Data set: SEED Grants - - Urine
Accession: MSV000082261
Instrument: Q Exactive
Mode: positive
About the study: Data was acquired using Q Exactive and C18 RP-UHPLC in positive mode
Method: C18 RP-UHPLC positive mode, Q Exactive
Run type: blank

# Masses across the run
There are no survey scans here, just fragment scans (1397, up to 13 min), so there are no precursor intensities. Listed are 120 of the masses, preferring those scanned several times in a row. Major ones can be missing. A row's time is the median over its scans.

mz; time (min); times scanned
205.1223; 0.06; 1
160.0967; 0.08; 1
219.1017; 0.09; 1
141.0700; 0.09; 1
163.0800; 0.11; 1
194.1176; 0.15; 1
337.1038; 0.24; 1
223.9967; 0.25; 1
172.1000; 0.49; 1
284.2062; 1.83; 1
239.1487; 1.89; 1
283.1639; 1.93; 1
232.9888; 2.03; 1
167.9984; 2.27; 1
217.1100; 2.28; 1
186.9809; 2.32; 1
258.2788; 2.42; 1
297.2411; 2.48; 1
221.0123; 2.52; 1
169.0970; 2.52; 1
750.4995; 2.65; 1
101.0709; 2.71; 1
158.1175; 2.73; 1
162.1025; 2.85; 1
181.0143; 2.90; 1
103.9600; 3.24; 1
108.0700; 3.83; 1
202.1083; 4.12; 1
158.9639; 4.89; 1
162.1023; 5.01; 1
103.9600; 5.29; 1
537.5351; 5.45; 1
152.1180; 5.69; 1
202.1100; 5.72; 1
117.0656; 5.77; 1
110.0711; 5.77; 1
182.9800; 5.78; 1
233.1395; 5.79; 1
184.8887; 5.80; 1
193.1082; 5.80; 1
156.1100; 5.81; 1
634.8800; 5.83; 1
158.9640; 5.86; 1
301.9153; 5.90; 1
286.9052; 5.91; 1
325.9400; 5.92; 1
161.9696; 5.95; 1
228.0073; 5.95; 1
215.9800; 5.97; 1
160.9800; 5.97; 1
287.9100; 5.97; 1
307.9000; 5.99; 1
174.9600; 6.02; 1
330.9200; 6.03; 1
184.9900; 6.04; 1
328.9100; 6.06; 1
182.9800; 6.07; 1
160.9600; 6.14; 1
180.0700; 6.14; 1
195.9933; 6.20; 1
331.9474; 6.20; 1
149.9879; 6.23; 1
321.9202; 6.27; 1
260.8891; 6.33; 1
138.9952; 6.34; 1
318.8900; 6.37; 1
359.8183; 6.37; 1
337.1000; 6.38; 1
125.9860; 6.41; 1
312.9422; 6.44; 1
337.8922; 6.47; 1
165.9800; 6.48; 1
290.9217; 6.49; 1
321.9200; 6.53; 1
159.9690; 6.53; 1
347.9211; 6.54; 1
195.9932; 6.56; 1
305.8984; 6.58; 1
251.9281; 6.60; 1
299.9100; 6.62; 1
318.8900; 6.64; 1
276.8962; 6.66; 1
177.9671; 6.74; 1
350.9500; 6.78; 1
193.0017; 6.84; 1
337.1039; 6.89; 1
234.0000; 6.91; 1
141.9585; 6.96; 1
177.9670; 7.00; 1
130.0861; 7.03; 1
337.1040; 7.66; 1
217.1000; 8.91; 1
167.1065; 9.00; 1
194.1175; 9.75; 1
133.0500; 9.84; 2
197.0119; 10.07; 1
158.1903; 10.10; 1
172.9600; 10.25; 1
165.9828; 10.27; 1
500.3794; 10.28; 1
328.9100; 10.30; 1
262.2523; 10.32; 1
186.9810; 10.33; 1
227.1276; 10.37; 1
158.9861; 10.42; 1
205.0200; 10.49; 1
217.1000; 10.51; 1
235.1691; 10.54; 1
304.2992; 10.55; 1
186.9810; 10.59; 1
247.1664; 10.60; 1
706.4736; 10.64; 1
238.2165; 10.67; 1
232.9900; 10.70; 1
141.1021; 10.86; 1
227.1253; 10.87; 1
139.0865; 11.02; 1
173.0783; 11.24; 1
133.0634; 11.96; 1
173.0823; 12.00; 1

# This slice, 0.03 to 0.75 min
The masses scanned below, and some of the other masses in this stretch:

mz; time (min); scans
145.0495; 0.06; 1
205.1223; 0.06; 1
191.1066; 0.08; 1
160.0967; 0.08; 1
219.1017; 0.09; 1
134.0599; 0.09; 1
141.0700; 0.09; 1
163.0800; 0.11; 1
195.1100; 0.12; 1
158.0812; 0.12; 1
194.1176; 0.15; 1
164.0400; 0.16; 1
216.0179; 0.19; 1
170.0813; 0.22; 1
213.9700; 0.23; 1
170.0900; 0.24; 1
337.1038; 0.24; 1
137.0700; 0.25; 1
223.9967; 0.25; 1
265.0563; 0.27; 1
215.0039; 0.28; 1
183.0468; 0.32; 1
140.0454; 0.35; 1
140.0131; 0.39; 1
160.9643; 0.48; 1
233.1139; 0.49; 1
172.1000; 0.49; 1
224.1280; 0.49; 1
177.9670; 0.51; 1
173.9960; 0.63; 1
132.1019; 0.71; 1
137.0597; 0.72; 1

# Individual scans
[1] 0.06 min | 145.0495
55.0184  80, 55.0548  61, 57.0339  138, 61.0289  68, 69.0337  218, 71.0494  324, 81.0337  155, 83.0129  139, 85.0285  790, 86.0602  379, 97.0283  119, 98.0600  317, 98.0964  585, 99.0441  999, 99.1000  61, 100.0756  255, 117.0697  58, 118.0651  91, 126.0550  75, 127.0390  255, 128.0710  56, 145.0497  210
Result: The ion is C6H9O4+.
Peak assignments:
  55.0184: C3H3O+ (C3H6O3 lost)
  55.0548: C4H7+ (C2H2O4 lost)
  57.0339: C3H5O+ (C3H4O3 lost)
  61.0289: C2H5O2+ (C4H4O2 lost)
  69.0337: C4H5O+ (C2H4O3 lost)
  71.0494: C4H7O+ (C2H2O3 lost)
  81.0337: C5H5O+ (CH2O2 + H2O lost)
  83.0129: C4H3O2+ (C2H6O2 lost)
  85.0285: C4H5O2+ (C2H4O2 lost)
  97.0283: C5H5O2+ (CH4O2 lost)
  99.0441: C5H7O2+ (CH2O2 lost)
  127.0390: C6H7O3+ (H2O lost)
  145.0497: precursor

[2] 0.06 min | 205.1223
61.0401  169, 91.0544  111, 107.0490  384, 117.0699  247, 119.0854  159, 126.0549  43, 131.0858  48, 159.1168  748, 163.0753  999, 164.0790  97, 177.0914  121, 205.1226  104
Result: The ion is C13H17O2+. Class: Phenylpropanoic acids.
Peak assignments:
  91.0544: C7H7+
  107.0490: C7H7O+ (C6H10O lost)
  117.0699: C9H9+ (C4H8O2 lost)
  119.0854: C9H11+ (C4H6O2 lost)
  131.0858: C10H11+ (C3H6O2 lost)
  159.1168: C12H15+ (CH2O2 lost)
  163.0753: C10H11O2+ (C3H6 lost)
  177.0914: C11H13O2+ (C2H4 lost)
  205.1226: precursor

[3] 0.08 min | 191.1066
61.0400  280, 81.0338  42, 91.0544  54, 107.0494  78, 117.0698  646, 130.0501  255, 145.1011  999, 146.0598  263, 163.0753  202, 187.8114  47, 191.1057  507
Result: The ion is C12H15O2+. May be an in-source fragment.
Peak assignments:
  81.0338: C5H5O+
  91.0544: C7H7+
  107.0494: C7H7O+ (C5H8O lost)
  117.0698: C9H9+ (C3H6O2 lost)
  145.1011: C11H13+ (CH2O2 lost)
  163.0753: C10H11O2+ (C2H4 lost)
  191.1057: precursor

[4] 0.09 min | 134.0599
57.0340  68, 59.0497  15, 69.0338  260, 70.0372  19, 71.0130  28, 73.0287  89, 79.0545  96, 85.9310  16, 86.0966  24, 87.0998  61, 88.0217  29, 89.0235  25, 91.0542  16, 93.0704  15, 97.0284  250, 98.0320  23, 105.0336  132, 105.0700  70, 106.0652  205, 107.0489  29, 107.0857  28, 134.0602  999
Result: Ion C8H8NO+, likely [M+H]+ of C8H7NO; structure open.
Peak assignments:
  57.0340: C3H5O+ (C5H3N lost)
  69.0338: C4H5O+ (C4H3N lost)
  79.0545: C6H7+ (C2HNO lost)
  91.0542: C7H7+ (HNCO lost)
  105.0336: C7H5O+ (CH3N lost)
  106.0652: C7H8N+ (CO lost)
  107.0489: C7H7O+ (HCN lost)
  134.0602: precursor
Chance of each structure for C8H7NO [M+H]+:
  2-Oxindole, O=C1Cc2ccccc2N1 11%
  3-hydroxyindole, Oc1c[nH]c2ccccc12 11%
  Mandelonitrile, N#CC(O)c1ccccc1 7%
  5-hydroxyindole, Oc1ccc2[nH]ccc2c1 3%
  other 68%

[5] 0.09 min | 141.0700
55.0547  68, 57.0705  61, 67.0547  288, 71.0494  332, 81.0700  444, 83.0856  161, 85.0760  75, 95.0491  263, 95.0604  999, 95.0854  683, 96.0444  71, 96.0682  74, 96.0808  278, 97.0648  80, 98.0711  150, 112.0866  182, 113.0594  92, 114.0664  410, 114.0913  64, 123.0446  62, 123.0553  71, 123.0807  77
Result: No formula scored well. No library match.

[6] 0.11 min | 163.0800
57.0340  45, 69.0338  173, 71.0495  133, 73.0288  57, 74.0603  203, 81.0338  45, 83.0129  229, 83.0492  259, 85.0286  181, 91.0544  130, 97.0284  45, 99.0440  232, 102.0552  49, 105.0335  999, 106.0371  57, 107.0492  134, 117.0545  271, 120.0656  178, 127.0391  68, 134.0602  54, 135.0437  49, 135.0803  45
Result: Fragments with one fitting formula: 73.0288 C3H5O2+, 71.0495 C4H7O+. No formula scored well. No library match.

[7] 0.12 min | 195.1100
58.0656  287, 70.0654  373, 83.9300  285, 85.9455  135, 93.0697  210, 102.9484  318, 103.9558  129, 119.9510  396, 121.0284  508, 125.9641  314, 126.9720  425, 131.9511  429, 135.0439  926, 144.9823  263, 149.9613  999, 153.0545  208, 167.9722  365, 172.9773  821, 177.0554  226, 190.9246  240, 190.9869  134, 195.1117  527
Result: Fragments with one fitting formula: 70.0654 C4H8N+, 58.0656 C3H8N+. No formula scored well. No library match.

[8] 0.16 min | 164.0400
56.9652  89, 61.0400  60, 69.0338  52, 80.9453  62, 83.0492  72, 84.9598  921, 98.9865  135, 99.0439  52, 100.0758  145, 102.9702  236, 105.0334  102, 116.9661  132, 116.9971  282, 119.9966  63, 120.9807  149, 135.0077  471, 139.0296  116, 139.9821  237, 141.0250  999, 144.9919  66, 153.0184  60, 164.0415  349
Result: No formula scored well. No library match.

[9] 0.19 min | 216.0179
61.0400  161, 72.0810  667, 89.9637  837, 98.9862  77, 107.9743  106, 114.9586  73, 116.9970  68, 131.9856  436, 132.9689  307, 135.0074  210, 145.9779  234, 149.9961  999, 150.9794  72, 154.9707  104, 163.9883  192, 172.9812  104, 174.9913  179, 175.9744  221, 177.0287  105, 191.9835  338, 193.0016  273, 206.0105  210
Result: No formula scored well. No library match.

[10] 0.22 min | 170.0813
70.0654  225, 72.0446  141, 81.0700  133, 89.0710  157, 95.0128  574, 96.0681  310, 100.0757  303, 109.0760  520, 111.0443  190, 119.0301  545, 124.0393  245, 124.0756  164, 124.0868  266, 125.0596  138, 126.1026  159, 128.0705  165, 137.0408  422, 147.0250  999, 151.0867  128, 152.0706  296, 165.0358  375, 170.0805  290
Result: Ion C8H12NO3+, likely [M+H]+ of C8H11NO3; structure open.

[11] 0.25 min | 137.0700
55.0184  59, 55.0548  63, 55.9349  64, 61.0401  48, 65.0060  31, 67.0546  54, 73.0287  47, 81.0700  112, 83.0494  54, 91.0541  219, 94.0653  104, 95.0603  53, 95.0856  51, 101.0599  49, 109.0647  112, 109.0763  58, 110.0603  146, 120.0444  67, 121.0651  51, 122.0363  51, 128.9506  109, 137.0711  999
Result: The ion is C7H9N2O+.
Peak assignments:
  55.0184: C3H3O+ (C4H6N2 lost)
  55.0548: C4H7+ (C3H2N2O lost)
  67.0546: C5H7+ (C2H2N2O lost)
  81.0700: C6H9+ (CN2O lost)
  83.0494: C5H7O+ (C2H2N2 lost)
  94.0653: C6H8N+ (HNCO lost)
  95.0603: C5H7N2+ (C2H2O lost)
  109.0763: C6H9N2+ (CO lost)
  110.0603: C6H8NO+ (HCN lost)
  120.0444: C7H6NO+ (NH3 lost)
  137.0711: precursor

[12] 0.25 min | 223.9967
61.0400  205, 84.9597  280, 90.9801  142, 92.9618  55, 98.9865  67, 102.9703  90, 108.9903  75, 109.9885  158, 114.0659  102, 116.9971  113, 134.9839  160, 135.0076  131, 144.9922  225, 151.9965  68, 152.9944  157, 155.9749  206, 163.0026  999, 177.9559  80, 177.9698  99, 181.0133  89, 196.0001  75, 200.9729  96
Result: Probably not a sample metabolite as such: calcium adduct ion, CaC6H9O5Na+.

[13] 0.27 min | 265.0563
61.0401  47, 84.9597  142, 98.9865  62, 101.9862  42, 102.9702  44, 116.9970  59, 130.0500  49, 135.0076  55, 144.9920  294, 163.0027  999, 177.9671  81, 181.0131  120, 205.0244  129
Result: Tentative formulas, best first: C10H9N4O5+ 0.10. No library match.

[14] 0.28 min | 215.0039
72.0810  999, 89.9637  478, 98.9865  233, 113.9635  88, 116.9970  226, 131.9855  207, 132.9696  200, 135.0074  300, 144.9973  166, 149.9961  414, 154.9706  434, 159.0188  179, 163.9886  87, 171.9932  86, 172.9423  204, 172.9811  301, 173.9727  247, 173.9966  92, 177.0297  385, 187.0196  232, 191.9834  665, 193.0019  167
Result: No formula scored well. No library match.

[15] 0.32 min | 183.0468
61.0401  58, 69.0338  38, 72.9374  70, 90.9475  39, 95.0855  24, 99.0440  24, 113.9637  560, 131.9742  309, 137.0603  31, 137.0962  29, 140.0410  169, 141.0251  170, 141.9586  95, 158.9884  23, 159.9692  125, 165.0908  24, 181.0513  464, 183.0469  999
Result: Probably not a sample metabolite as such: iron adduct ion, FeC8H15O+.

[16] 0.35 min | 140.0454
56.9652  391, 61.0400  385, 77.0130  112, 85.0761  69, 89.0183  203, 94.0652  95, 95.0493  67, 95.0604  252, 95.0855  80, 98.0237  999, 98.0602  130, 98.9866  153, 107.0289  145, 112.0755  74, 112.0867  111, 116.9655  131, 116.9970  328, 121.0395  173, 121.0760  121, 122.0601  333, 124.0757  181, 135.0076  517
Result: Best ion formula, uncertain: C5H6N3O2+. Another ion of the same compound would help confirm this. Some main peaks are unassigned, so the spectrum may be mixed.

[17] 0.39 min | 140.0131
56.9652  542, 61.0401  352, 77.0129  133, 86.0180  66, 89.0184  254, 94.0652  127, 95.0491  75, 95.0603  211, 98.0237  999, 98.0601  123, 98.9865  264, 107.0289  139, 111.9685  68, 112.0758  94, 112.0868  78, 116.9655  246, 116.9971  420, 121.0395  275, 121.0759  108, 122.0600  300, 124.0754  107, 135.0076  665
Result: No formula scored well. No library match.

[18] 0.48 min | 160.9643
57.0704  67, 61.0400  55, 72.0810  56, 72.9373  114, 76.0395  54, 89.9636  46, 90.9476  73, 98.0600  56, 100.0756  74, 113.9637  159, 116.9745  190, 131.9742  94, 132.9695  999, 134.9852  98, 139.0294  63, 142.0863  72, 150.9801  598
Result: Precursor loses CO to 132.9695, CO2 to 116.9745. No formula scored well. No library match.

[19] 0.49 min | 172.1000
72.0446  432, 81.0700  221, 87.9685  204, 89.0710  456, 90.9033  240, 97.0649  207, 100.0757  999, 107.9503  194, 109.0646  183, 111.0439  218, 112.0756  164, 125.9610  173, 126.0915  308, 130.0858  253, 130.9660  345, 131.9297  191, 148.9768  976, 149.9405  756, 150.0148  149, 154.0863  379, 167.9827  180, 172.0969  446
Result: No formula scored well. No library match.

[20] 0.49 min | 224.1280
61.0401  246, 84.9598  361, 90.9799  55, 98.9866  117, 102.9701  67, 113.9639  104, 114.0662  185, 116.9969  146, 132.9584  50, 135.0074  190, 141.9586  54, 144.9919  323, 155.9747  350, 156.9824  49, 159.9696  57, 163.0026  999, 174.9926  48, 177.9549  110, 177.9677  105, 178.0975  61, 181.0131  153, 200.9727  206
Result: Best ion formula, uncertain: C12H18NO3+. The call may need more than this one scan. Some main peaks are unassigned, so the spectrum may be mixed.

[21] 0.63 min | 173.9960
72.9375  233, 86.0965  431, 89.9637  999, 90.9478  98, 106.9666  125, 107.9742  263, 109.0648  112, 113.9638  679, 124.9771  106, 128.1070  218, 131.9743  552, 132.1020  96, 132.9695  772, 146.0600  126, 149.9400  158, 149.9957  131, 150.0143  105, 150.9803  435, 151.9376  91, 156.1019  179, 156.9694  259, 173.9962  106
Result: Probably not a sample metabolite as such: iron adduct ion, FeC3H8N3O2+.

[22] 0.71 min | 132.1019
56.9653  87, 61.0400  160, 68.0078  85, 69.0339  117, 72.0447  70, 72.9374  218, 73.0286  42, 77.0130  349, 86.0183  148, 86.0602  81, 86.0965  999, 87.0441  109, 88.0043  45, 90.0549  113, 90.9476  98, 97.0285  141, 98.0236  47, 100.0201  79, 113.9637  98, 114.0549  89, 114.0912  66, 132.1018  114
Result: Ion C6H14NO2+, likely [M+H]+ of C6H13NO2; structure open.
Peak assignments:
  69.0339: C4H5O+
  72.0447: C3H6NO+ (C3H8O lost)
  73.0286: C3H5O2+ (C3H9N lost)
  86.0602: C4H8NO+ (C2H6O lost)
  86.0965: C5H12N+ (CH2O2 lost)
  87.0441: C4H7O2+ (C2H7N lost)
  90.0549: C3H8NO2+ (C3H6 lost)
  114.0912: C6H12NO+ (H2O lost)
  132.1018: precursor

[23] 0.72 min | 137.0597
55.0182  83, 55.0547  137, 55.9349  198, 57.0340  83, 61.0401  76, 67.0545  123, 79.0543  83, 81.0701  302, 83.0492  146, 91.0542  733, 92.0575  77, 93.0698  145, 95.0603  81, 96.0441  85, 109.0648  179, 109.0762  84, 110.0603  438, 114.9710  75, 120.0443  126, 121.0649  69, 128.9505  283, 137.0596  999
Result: Ion C8H9O2+, likely [M+H]+ of C8H8O2; structure open.
Peak assignments:
  55.0182: C3H3O+ (C5H6O lost)
  55.0547: C4H7+ (C4H2O2 lost)
  57.0340: C3H5O+ (C5H4O lost)
  67.0545: C5H7+ (C3H2O2 lost)
  79.0543: C6H7+ (C2H2O2 lost)
  81.0701: C6H9+ (C2O2 lost)
  83.0492: C5H7O+ (C3H2O lost)
  91.0542: C7H7+ (CH2O2 lost)
  93.0698: C7H9+ (CO2 lost)
  109.0648: C7H9O+ (CO lost)
  137.0596: precursor

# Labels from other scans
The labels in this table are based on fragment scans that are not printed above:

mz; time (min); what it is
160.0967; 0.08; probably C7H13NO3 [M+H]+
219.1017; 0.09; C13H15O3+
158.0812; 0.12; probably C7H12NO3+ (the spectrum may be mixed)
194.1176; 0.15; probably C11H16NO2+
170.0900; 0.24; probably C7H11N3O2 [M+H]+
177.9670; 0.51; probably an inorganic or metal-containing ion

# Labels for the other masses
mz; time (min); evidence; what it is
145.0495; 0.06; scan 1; C6H9O4+
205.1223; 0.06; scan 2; C13H17O2+
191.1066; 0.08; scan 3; C12H15O2+
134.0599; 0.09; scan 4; probably C8H7NO [M+H]+
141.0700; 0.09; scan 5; no label
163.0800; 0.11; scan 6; no label
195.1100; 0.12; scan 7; no label
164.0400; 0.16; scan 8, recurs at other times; no label (perhaps background, or a peak's tail)
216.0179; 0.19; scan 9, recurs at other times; no label (perhaps background, or a peak's tail)
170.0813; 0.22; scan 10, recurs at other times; probably C8H11NO3 [M+H]+ (perhaps background, or a peak's tail)
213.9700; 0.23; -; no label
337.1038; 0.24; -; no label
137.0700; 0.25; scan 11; C7H9N2O+
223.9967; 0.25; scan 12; probably a calcium adduct ion
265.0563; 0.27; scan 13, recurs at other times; no label (perhaps background, or a peak's tail)
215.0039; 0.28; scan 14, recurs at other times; no label (perhaps background, or a peak's tail)
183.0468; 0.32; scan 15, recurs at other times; probably an iron adduct ion (perhaps background, or a peak's tail)
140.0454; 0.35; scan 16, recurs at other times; tentatively C5H6N3O2+ (the spectrum may be mixed) (perhaps background, or a peak's tail)
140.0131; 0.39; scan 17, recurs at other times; no label (perhaps background, or a peak's tail)
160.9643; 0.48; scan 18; no label
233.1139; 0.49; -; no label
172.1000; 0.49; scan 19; no label
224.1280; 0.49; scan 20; tentatively C12H18NO3+ (the spectrum may be mixed)
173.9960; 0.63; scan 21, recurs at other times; probably an iron adduct ion (perhaps background, or a peak's tail)
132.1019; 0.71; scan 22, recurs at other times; probably C6H13NO2 [M+H]+ (perhaps background, or a peak's tail)
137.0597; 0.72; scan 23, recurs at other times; probably C8H8O2 [M+H]+ (perhaps background, or a peak's tail)